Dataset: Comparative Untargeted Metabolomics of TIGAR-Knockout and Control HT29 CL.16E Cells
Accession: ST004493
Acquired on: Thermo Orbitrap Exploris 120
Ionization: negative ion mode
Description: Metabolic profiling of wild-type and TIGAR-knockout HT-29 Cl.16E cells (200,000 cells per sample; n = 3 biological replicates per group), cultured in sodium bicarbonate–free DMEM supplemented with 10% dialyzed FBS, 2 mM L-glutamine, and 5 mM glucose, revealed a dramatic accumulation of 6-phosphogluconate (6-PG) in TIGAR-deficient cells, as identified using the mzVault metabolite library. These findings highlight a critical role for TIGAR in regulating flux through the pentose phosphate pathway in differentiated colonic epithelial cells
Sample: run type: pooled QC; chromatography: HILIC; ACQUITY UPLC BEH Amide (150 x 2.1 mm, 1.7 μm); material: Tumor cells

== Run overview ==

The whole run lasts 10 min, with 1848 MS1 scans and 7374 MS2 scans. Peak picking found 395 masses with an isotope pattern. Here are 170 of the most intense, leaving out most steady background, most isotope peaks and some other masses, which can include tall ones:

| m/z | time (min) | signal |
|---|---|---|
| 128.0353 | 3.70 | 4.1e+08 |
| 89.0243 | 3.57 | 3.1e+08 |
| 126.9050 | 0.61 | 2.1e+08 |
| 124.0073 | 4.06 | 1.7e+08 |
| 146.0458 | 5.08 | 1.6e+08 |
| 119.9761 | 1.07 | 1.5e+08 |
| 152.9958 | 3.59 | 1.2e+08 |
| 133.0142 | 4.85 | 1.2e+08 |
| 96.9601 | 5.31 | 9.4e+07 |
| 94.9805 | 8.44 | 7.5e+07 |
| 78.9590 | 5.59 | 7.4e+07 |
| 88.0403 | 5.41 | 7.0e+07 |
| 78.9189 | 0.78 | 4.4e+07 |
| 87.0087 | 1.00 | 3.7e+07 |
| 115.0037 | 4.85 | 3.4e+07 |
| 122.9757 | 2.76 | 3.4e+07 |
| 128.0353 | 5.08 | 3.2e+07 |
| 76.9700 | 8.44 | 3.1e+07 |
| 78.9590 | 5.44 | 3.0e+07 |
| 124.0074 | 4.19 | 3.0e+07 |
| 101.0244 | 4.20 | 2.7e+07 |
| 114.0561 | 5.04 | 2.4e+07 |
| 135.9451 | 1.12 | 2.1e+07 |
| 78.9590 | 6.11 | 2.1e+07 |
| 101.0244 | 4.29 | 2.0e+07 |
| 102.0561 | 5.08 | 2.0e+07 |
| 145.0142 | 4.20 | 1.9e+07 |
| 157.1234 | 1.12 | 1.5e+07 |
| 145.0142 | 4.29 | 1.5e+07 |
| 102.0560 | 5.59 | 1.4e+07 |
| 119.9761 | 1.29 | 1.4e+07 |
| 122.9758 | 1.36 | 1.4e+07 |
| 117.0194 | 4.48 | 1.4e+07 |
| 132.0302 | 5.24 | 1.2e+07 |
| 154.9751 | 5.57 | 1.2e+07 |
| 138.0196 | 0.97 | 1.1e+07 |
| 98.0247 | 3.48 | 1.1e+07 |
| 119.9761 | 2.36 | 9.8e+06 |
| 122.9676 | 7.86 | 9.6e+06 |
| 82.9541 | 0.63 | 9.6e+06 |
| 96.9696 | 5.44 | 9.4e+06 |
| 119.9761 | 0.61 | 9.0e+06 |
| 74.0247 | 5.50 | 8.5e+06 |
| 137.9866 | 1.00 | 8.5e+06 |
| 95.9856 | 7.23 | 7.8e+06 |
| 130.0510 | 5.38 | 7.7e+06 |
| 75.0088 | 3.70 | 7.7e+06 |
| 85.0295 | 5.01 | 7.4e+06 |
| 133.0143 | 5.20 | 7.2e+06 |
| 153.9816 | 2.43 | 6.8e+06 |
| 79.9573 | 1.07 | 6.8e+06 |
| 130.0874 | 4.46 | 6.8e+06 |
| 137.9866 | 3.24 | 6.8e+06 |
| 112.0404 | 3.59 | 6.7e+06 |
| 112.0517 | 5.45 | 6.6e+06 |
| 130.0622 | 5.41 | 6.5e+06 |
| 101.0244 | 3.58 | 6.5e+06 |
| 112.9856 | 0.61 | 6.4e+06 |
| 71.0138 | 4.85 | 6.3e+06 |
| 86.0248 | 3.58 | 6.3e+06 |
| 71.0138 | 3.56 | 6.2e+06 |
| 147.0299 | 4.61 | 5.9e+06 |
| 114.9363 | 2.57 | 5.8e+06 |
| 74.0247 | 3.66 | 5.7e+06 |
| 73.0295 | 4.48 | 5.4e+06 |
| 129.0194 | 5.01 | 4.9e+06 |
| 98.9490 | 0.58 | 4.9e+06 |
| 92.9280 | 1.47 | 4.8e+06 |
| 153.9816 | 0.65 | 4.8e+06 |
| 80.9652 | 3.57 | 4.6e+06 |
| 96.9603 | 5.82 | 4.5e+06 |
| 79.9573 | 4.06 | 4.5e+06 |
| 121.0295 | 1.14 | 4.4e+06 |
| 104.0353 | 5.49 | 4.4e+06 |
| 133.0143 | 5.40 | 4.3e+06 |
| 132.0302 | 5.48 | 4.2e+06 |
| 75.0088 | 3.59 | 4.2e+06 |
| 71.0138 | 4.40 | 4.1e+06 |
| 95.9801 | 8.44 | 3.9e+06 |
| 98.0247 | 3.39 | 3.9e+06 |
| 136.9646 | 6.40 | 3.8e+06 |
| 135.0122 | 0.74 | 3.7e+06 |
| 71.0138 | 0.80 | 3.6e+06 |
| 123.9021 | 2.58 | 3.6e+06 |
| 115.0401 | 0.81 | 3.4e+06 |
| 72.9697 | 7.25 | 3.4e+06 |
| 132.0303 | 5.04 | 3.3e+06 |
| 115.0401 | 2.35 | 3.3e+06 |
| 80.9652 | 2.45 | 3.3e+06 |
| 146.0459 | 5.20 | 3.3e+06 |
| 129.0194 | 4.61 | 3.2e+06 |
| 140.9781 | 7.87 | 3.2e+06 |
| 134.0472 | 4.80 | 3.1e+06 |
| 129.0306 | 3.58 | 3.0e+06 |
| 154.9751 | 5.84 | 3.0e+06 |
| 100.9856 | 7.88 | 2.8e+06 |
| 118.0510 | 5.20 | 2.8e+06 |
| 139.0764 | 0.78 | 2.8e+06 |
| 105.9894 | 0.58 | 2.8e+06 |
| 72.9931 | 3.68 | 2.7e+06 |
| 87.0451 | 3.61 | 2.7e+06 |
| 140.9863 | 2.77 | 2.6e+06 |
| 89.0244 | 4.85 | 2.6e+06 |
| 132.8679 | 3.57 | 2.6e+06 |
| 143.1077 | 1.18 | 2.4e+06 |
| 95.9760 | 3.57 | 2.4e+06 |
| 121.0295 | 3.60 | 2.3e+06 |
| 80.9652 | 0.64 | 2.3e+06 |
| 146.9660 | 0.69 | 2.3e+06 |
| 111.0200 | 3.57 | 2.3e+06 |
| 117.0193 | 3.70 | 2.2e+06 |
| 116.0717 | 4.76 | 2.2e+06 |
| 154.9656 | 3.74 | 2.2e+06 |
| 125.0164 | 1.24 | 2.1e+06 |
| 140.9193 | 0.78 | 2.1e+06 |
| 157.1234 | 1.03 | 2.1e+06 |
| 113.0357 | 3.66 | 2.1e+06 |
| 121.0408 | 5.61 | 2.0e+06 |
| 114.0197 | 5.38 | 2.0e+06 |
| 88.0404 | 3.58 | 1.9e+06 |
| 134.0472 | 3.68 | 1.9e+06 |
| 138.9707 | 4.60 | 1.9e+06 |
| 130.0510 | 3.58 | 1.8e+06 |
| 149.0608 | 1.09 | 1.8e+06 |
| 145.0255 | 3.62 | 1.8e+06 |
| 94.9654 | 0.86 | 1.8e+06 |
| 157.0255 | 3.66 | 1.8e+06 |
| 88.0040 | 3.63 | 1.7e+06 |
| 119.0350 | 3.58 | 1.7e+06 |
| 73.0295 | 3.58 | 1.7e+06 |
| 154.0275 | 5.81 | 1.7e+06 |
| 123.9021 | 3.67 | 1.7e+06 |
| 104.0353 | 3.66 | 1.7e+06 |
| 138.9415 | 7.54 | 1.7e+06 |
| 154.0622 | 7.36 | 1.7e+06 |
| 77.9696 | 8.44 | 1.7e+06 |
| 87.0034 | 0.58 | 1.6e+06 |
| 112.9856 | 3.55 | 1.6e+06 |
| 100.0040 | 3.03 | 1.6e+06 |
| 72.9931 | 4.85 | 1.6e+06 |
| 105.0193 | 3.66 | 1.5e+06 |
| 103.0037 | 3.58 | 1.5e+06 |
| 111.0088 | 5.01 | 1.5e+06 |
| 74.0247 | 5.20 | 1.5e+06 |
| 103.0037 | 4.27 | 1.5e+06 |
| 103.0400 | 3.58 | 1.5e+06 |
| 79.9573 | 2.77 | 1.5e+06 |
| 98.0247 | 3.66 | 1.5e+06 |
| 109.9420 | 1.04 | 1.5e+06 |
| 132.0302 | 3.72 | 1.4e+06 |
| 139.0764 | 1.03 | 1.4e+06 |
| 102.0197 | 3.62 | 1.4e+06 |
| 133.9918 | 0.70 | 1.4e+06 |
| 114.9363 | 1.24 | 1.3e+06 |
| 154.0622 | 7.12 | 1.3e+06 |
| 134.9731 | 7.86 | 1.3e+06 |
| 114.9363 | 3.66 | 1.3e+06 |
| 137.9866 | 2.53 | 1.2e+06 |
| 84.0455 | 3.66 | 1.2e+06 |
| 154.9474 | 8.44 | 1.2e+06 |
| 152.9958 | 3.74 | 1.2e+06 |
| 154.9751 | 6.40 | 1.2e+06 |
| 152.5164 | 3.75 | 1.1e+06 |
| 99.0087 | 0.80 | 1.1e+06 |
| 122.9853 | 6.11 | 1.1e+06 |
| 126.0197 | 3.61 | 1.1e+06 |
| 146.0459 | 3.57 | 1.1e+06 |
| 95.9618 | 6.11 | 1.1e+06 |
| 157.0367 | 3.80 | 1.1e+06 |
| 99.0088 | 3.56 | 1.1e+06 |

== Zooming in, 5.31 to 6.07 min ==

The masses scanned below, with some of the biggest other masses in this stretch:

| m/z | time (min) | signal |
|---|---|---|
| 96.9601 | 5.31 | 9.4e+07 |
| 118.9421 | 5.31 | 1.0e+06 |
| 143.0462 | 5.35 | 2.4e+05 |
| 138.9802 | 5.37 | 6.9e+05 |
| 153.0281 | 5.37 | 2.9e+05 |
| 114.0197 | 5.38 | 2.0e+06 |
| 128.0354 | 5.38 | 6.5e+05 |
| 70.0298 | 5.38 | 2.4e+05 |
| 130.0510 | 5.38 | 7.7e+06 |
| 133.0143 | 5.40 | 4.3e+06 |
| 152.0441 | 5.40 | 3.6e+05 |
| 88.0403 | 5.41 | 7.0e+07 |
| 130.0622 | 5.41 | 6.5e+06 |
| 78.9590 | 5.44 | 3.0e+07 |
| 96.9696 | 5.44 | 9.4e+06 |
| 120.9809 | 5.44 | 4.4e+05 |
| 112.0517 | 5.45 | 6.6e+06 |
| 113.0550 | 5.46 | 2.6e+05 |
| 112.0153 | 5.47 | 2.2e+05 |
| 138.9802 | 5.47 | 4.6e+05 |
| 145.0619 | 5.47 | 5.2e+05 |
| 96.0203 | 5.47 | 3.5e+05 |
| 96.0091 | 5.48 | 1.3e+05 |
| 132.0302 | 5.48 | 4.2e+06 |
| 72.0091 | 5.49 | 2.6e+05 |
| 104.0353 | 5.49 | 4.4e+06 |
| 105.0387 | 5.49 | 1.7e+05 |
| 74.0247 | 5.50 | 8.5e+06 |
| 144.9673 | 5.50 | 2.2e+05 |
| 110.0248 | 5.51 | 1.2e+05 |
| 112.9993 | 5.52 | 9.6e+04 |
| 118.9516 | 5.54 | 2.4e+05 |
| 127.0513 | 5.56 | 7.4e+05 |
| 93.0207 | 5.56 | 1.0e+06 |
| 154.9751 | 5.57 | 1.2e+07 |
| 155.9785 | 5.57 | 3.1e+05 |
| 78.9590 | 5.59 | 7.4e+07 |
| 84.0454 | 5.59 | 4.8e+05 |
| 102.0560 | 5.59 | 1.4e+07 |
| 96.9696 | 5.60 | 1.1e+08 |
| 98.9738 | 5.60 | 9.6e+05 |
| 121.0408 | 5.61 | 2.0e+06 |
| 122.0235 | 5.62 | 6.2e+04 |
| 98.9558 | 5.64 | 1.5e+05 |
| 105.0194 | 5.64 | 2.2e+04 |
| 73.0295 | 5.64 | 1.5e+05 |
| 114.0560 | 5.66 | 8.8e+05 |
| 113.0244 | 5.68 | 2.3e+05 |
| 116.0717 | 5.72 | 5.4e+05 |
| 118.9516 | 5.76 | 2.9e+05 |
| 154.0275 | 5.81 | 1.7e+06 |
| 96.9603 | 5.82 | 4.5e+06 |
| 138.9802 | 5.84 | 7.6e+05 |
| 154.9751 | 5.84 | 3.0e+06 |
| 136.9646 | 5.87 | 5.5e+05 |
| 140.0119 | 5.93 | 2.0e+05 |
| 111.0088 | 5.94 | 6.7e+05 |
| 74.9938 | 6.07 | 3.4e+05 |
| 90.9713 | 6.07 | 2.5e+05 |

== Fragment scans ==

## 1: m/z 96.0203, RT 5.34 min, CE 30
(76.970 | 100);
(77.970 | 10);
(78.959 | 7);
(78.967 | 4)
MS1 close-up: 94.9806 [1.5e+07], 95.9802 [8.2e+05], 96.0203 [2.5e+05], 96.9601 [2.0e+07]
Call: Reads as inorganic or metal-containing ion. This scan alone may not settle the call. Estimated probability 0.78. The spectrum may be mixed.

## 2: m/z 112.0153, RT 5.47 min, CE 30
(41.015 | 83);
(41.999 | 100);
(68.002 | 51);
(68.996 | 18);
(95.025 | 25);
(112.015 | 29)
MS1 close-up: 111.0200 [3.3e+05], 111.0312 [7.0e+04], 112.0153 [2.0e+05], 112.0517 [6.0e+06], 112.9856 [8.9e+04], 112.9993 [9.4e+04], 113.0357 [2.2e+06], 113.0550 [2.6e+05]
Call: C3H2N3O2-; most likely C3H3N3O2 as [M-H]-. No structure assigned. Estimated probability 0.86. The spectrum may be mixed.
Possible structures for C3H3N3O2 [M-H]- (probability): 2-amino-1H-imidazole-4,5-dione, NC1=NC(=O)C(=O)N1: 0.18 | 1H-1,3,5-triazine-2,4-dione, O=c1nc[nH]c(=O)[nH]1: 0.10 | 2H-1,2,4-triazine-3,5-dione, O=c1cn[nH]c(=O)[nH]1: 0.06 | other: 0.66

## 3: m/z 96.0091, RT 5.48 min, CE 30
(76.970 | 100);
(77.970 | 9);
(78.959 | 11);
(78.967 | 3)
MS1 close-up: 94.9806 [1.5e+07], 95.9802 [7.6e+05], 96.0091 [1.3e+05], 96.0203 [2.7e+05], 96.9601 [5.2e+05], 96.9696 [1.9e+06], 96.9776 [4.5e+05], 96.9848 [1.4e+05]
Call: Best ion formula, uncertain: C4H2NO2-. Some main peaks are unassigned, so the spectrum may be mixed. The spectrum may be mixed.

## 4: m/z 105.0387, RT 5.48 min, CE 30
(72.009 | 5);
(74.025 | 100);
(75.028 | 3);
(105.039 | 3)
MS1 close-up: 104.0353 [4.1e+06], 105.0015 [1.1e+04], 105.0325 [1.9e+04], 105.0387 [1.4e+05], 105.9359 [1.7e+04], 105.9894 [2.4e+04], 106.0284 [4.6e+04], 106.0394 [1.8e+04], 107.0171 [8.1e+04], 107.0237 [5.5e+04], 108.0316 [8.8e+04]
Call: C3H6NO3-; most likely C3H7NO3 as [M-H]-. No structure assigned. What was isolated is the M+1 isotope of that ion. Estimated probability 0.91.

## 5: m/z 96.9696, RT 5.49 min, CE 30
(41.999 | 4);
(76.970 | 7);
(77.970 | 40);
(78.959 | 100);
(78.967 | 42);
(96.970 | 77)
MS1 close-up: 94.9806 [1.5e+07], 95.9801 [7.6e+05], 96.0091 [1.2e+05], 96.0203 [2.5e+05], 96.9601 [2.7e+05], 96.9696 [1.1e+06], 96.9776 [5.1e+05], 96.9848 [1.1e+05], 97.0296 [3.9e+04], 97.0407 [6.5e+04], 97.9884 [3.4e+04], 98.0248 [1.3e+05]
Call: The ion is H2O4P-. Possibly formed in the source. Estimated probability 0.97.

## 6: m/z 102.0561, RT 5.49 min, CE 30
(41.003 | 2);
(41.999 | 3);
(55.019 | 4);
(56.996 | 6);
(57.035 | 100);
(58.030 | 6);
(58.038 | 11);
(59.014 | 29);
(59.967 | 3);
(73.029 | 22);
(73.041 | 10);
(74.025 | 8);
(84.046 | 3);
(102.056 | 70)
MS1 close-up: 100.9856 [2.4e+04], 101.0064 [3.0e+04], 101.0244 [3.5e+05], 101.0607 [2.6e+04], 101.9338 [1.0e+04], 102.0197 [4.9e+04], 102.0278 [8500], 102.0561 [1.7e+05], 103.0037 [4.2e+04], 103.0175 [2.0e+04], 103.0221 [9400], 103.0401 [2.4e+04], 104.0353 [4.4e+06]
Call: The ion is C4H8NO2-. Estimated probability 1.00.

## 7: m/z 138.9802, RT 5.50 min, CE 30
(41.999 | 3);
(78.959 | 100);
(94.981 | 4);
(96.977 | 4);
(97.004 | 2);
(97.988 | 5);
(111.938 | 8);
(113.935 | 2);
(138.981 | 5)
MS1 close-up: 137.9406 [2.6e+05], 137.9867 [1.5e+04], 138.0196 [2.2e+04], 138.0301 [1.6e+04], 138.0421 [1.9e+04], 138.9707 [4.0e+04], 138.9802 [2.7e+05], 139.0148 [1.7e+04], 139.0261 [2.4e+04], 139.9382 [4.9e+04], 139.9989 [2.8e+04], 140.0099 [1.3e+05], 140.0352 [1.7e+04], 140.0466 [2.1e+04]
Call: The ion is C2H4O5P-. Estimated probability 1.00.

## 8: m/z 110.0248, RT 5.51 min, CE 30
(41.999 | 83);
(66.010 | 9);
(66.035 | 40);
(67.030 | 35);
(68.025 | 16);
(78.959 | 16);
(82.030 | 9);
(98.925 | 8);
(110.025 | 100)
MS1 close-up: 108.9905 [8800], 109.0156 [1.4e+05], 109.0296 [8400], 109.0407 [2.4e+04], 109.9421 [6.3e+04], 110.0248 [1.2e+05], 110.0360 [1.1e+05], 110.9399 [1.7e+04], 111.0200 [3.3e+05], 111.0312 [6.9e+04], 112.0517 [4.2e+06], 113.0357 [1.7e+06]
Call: C5H4NO2-; most likely C5H5NO2 as [M-H]-. No structure assigned. Estimated probability 0.98.
Possible structures for C5H5NO2 [M-H]- (probability): 3-methylpyrrole-2,5-dione, CC1=CC(=O)NC1=O: 0.13 | Pyrrole-2-carboxylic acid, O=C(O)c1ccc[nH]1: 0.10 | 2,3-Dihydroxypyridine, Oc1cccnc1O: 0.07 | other: 0.70

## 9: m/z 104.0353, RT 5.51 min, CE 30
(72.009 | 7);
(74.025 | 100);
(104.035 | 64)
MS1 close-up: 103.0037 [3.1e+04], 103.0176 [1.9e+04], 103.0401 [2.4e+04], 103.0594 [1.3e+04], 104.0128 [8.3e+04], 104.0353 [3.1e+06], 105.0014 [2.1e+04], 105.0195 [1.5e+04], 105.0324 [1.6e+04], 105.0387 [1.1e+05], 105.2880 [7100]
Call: C3H6NO3-; most likely C3H7NO3 as [M-H]-. No structure assigned. Estimated probability 0.98.
Possible structures for C3H7NO3 [M-H]- (probability): SERINE, NC(CO)C(=O)O: 0.32 | 2,3-dihydroxypropanamide, NC(=O)C(O)CO: 0.06 | other: 0.62

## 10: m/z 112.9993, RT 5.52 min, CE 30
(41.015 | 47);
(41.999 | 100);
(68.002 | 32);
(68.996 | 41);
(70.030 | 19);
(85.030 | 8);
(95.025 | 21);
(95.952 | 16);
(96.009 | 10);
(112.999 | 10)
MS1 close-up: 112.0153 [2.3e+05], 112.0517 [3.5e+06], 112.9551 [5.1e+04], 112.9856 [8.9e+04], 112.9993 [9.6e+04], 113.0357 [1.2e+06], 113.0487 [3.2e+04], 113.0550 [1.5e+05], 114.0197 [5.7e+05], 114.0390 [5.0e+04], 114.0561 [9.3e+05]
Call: C3HN2O3-; most likely C3H2N2O3 as [M-H]-. No structure assigned. Estimated probability 0.95.
Possible structures for C3H2N2O3 [M-H]- (probability): Parabanic acid, O=C1NC(=O)C(=O)N1: 0.20 | 5-imino-1,3-oxazolidine-2,4-dione, N=C1OC(=O)NC1=O: 0.05 | other: 0.75

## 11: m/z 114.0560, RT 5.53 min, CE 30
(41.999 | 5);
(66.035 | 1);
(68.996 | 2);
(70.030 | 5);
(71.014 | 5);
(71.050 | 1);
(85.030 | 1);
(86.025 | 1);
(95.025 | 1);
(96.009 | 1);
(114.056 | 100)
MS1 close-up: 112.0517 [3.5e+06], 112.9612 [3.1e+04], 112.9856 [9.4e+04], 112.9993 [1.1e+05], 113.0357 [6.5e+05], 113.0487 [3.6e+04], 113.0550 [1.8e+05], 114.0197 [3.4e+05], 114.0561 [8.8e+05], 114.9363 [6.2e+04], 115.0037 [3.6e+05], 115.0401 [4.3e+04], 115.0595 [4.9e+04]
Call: The ion is C5H8NO2-. Estimated probability 1.00.

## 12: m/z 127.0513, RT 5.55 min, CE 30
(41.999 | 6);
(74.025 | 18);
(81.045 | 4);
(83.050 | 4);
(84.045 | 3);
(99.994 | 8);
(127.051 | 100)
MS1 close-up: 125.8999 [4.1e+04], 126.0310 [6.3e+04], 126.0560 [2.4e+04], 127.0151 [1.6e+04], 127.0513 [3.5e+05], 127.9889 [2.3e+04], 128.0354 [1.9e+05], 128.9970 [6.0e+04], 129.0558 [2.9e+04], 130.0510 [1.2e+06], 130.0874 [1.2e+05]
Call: The ion is C5H7N2O2-. Estimated probability 0.94.

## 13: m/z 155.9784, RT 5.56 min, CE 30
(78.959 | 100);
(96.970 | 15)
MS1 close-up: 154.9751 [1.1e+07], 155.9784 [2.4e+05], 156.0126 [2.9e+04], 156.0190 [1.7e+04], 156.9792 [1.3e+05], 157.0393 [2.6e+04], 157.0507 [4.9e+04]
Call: Likely 2-Phosphoglycolic Acid, O=C(O)COP(=O)(O)O (C2H5O6P, [M-H]-). Estimated probability 0.76. Class: Organic phosphoric acids and derivatives. What was isolated is the M+1 isotope of that ion.

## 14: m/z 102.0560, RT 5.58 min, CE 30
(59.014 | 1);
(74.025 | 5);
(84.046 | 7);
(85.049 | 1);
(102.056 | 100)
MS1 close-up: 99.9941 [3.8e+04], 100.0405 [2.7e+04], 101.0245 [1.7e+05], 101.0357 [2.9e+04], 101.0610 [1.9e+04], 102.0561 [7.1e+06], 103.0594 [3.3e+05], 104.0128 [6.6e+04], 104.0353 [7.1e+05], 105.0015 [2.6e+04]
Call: C4H8NO2-; most likely C4H9NO2 as [M-H]-. No structure assigned. Estimated probability 0.98.
Possible structures for C4H9NO2 [M-H]- (probability): N-Ethylglycine, CCNCC(=O)O: 0.25 | Dimethylglycine, CN(C)CC(=O)O: 0.07 | other: 0.68

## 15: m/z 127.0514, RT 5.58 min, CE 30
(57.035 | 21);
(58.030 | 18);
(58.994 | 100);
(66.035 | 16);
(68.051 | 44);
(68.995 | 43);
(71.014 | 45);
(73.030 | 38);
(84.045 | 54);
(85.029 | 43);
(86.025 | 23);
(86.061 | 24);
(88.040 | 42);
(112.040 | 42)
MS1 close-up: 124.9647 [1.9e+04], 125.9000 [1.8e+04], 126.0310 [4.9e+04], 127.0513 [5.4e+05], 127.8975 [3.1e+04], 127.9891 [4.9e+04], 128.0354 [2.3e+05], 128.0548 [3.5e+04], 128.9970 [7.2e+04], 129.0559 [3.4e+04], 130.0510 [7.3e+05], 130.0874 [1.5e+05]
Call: The ion is C5H7N2O2-. This scan alone may not settle the call. Estimated probability 0.92.

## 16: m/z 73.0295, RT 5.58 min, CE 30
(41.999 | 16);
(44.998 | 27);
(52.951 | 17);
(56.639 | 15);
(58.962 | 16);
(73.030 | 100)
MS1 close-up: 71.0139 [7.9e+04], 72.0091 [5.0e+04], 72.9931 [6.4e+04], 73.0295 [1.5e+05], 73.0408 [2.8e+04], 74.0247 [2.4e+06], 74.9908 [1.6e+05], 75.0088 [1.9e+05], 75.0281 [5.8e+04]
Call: The ion is C3H5O2-.

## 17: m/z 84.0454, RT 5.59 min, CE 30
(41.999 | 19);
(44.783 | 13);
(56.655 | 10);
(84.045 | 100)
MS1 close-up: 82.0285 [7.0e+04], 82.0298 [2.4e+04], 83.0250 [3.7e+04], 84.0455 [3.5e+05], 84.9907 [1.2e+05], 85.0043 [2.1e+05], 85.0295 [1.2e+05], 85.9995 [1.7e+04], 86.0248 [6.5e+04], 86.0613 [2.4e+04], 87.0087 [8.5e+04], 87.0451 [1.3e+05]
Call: Comes out with scan 14, which has this ion among its fragments, so it may be a piece formed before the scan. Going by this scan only: The ion is C4H6NO-. Another ion of the same compound would help confirm this.

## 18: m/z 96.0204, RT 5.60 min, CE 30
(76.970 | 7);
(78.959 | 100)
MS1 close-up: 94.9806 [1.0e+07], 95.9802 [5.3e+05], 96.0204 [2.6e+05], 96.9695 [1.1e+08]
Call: Reads as inorganic or metal-containing ion. This scan alone may not settle the call. Estimated probability 0.78. The spectrum may be mixed.

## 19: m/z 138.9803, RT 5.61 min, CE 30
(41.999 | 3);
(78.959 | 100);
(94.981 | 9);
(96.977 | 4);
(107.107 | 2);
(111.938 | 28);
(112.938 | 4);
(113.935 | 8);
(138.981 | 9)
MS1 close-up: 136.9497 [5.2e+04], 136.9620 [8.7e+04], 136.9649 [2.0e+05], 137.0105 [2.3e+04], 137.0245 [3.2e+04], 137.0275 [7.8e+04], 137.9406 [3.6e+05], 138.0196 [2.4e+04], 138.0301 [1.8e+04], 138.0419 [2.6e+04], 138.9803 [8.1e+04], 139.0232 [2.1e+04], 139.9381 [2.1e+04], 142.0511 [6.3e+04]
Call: The ion is C2H4O5P-. Estimated probability 1.00.

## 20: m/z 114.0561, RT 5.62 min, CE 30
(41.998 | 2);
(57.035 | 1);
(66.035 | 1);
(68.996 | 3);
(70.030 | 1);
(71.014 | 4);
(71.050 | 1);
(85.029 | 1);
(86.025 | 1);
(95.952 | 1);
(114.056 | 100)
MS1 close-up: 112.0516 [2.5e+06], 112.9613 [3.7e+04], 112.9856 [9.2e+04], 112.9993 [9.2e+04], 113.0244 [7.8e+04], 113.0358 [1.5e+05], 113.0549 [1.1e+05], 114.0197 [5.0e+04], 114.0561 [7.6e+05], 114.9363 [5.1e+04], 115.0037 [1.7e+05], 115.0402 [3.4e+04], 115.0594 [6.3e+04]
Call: The ion is C5H8NO2-. Estimated probability 1.00.

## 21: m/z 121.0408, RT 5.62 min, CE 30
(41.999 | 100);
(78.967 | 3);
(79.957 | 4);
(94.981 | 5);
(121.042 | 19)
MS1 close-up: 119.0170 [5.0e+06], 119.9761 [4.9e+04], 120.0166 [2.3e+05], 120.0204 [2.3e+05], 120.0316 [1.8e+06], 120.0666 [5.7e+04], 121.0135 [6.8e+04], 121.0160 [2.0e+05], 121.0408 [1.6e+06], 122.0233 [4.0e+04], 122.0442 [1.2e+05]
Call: The ion is C6H5N2O-. Estimated probability 0.99.
Possible structures for C6H6N2O [M-H]- (probability): Nicotinamide, NC(=O)c1cccnc1: 0.29 | other: 0.71

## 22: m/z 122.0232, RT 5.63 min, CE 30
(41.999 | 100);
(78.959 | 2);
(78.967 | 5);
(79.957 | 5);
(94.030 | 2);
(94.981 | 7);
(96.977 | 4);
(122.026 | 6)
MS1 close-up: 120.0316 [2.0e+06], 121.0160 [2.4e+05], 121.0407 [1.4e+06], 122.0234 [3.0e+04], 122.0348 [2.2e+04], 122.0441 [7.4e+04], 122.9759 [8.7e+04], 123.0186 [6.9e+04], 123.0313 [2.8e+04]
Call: The ion is C6H4NO2-. Estimated probability 0.91.
Possible structures for C6H5NO2 [M-H]- (probability): nicotinic acid, O=C(O)c1cccnc1: 0.07 | 2-hydroxy-4-iminocyclohexa-2,5-dien-1-one, N=C1C=CC(=O)C(O)=C1: 0.03 | Isonicotinic acid, O=C(O)c1ccncc1: 0.03 | other: 0.87

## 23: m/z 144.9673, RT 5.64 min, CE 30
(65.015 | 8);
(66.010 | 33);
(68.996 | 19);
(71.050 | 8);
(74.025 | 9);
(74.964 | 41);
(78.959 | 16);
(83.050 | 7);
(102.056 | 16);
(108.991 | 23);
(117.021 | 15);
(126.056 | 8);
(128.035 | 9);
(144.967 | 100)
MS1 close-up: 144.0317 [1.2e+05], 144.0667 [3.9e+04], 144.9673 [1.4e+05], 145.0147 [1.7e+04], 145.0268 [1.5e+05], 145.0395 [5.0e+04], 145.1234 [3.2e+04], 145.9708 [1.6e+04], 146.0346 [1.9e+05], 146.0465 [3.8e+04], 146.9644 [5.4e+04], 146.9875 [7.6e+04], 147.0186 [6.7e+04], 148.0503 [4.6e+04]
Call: The ion is C3HClF3O-. This scan alone may not settle the call. The spectrum may be mixed.

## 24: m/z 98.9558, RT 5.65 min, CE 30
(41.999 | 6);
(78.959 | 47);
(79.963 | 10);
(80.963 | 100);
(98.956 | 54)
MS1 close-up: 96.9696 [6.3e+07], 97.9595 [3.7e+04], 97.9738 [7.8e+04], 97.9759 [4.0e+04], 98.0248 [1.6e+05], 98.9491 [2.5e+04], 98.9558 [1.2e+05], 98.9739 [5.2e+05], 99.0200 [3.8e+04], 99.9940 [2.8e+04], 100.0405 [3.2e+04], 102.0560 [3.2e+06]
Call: Reads as inorganic or metal-containing ion. Estimated probability 0.80. The spectrum may be mixed.

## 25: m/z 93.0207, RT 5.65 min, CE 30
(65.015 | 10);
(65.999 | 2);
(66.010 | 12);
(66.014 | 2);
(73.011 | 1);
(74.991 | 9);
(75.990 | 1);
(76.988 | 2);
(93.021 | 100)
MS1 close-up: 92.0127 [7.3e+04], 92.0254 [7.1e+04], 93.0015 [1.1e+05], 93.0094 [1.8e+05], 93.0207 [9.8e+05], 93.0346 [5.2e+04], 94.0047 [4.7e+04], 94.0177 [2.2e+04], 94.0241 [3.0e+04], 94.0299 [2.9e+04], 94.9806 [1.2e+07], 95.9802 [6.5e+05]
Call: C3HN4-; most likely C3H2N4 as [M-H]-. No structure assigned.

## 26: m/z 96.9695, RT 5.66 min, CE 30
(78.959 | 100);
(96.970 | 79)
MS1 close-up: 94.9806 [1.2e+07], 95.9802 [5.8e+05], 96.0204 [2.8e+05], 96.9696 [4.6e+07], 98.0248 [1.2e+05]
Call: The ion is H2O4P-. Possibly formed in the source. Estimated probability 0.98.

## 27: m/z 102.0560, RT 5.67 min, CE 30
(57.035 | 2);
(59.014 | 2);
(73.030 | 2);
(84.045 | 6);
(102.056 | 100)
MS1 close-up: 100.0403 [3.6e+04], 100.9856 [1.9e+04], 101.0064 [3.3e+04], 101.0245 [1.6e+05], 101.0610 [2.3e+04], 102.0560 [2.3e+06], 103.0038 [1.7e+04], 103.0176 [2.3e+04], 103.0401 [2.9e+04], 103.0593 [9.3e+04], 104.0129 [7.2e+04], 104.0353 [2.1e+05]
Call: C4H8NO2-; most likely C4H9NO2 as [M-H]-. No structure assigned. Estimated probability 0.96.
Possible structures for C4H9NO2 [M-H]- (probability): gamma-Aminobutyric acid, NCCCC(=O)O: 0.14 | other: 0.86

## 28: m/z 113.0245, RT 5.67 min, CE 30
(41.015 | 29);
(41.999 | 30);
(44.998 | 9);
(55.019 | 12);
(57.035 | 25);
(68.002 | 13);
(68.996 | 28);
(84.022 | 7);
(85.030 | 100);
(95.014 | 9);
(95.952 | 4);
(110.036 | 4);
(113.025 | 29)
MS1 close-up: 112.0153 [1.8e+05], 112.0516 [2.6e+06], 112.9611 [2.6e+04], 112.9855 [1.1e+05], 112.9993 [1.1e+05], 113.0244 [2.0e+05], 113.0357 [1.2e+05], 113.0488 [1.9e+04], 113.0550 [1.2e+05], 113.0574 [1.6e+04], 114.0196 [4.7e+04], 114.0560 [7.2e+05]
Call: C5H5O3-; most likely C5H6O3 as [M-H]-. No structure assigned. Estimated probability 0.95.
Possible structures for C5H6O3 [M-H]- (probability): CC1=C(O)C(=O)CO1: 0.20 | 2-hydroxypent-2-enedial, O=CCC=C(O)C=O: 0.12 | 2-hydroxy-5-methylfuran-3-one, CC1=CC(=O)C(O)O1: 0.04 | other: 0.64

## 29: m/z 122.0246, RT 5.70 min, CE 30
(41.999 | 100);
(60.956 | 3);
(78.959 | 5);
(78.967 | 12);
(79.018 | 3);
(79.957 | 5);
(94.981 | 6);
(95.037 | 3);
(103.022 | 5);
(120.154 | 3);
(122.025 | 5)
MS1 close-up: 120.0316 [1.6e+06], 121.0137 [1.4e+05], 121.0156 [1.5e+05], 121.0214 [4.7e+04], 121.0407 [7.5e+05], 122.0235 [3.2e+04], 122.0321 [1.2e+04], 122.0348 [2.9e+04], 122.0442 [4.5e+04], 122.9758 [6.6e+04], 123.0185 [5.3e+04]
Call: C6H4NO2-; most likely C6H5NO2 as [M-H]-. No structure assigned. Estimated probability 0.98.
Possible structures for C6H5NO2 [M-H]- (probability): nicotinic acid, O=C(O)c1cccnc1: 0.15 | Isonicotinic acid, O=C(O)c1ccncc1: 0.12 | Picolinic acid, O=C(O)c1ccccn1: 0.05 | other: 0.68

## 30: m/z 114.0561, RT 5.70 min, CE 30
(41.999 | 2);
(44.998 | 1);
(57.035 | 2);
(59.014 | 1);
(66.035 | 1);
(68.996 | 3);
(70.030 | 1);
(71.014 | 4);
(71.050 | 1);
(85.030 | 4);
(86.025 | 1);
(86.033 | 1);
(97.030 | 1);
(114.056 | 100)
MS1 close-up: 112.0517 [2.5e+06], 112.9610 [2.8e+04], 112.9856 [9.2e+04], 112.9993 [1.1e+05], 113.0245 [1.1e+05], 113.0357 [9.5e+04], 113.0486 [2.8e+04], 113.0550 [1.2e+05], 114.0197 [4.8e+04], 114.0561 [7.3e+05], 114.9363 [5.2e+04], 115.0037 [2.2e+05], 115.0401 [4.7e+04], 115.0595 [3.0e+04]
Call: The ion is C5H8NO2-. Estimated probability 1.00.

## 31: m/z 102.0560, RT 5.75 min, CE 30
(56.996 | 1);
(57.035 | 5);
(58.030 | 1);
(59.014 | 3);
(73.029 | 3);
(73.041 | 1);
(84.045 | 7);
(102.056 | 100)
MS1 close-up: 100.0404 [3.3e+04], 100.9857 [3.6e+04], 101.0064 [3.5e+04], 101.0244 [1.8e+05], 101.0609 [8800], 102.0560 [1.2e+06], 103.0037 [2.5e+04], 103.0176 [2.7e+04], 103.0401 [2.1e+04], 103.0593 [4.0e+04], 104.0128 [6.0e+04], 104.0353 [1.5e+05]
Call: The ion is C4H8NO2-. Estimated probability 1.00.

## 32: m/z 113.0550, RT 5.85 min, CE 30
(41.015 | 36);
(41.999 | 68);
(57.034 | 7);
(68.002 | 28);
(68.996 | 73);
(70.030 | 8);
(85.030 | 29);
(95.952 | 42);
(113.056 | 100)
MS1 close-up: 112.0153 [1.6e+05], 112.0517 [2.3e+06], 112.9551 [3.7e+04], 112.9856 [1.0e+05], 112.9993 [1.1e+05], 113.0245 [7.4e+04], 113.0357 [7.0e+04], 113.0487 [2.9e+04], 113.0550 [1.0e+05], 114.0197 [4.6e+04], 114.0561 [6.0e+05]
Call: The ion is C4H6N3O-. What was isolated is the M+1 isotope of that ion. The spectrum may be mixed.

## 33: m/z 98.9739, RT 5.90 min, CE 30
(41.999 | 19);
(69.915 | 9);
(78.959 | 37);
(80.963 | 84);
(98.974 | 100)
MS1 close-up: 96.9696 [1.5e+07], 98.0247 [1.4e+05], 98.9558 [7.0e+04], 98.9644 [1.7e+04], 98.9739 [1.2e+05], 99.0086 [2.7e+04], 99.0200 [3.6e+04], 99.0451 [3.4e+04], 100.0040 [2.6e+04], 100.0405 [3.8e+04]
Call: Reads as inorganic or metal-containing ion. Estimated probability 0.80. The spectrum may be mixed.

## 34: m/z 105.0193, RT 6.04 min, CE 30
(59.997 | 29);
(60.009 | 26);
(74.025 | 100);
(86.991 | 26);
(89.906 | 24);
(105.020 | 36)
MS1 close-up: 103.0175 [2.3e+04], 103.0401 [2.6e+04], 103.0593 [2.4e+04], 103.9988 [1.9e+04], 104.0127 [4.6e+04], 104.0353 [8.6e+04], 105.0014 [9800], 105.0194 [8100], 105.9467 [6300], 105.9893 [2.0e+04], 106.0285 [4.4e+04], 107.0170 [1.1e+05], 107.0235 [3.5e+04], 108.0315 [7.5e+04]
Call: Best ion formula, uncertain: C3H5O4-. Some main peaks are unassigned, so the spectrum may be mixed. The spectrum may be mixed.

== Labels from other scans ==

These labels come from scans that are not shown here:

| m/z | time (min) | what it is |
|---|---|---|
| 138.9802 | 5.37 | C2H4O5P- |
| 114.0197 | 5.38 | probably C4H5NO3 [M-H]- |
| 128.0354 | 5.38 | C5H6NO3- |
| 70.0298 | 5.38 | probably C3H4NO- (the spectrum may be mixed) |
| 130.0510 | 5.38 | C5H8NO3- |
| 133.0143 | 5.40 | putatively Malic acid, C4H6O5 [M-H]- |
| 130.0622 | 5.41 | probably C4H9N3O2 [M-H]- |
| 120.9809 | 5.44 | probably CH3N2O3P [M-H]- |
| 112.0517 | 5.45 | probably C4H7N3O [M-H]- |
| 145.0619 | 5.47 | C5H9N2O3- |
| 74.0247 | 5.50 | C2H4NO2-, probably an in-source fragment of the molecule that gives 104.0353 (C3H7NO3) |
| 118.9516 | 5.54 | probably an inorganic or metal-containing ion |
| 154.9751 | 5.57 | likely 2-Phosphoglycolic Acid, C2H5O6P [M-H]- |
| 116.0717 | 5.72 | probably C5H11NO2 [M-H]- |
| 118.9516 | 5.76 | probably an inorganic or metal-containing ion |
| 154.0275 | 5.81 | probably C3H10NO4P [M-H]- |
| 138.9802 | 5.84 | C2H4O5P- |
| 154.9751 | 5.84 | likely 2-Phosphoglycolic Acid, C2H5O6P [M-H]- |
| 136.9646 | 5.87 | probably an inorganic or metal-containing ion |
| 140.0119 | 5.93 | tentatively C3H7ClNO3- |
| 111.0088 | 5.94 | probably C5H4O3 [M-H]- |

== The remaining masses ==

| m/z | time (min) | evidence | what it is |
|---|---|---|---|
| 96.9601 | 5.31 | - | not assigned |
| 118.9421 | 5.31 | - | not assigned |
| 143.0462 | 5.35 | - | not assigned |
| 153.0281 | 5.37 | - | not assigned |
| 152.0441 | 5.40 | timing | probably [M+Na-2H]- of the molecule that gives 130.0622 (C4H9N3O2) |
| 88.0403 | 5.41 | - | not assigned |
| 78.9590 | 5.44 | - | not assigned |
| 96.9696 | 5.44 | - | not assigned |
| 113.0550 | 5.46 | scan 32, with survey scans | probably an isotope peak of 112.0517 |
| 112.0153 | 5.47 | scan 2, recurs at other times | probably C3H3N3O2 [M-H]- (the spectrum may be mixed) (perhaps background, or a peak's tail) |
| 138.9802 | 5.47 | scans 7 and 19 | C2H4O5P- |
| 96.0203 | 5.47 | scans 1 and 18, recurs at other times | probably an inorganic or metal-containing ion (perhaps background, or a peak's tail) |
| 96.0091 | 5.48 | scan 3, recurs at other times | tentatively C4H2NO2- (the spectrum may be mixed) (perhaps background, or a peak's tail) |
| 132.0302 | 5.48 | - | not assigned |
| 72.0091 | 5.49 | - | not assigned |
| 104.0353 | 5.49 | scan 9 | probably C3H7NO3 [M-H]- |
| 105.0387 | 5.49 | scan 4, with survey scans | probably an isotope peak of 104.0353 |
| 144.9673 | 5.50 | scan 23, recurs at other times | probably C3HClF3O- (the spectrum may be mixed) (perhaps background, or a peak's tail) |
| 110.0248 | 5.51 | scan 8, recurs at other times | probably C5H5NO2 [M-H]- (perhaps background, or a peak's tail) |
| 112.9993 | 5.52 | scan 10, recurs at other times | probably C3H2N2O3 [M-H]- (perhaps background, or a peak's tail) |
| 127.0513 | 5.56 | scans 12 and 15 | C5H7N2O2- |
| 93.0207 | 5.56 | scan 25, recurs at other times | probably C3H2N4 [M-H]- (perhaps background, or a peak's tail) |
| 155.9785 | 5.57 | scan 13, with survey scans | probably an isotope peak of 154.9751 |
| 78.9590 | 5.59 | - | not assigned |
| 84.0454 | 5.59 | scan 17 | probably C4H6NO- |
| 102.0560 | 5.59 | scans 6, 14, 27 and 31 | probably C4H9NO2 [M-H]- |
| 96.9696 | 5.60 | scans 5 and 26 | probably H2O4P- |
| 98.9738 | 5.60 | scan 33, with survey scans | probably an isotope peak of 96.9696 |
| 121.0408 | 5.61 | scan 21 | C6H5N2O- |
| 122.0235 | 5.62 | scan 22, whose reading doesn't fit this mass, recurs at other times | not assigned (perhaps background, or a peak's tail) |
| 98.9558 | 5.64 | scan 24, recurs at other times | probably an inorganic or metal-containing ion (perhaps background, or a peak's tail) |
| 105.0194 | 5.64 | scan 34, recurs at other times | tentatively C3H5O4- (the spectrum may be mixed) (perhaps background, or a peak's tail) |
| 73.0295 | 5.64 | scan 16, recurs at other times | probably C3H5O2- (perhaps background, or a peak's tail) |
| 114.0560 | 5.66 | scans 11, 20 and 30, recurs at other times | C5H8NO2- (perhaps background, or a peak's tail) |
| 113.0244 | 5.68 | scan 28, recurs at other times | probably C5H6O3 [M-H]- (perhaps background, or a peak's tail) |
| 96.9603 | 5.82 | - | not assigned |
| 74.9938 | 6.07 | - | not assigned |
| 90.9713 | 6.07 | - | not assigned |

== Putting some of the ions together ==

- At 5.41 min, 2 masses probably come from one molecule, C4H9N3O2: 130.0622 [M-H]- and 152.0441 [M+Na-2H]-.
- At 5.49 min, 2 masses probably come from one molecule, C3H7NO3: 104.0353 [M-H]- and 74.0247 fragment.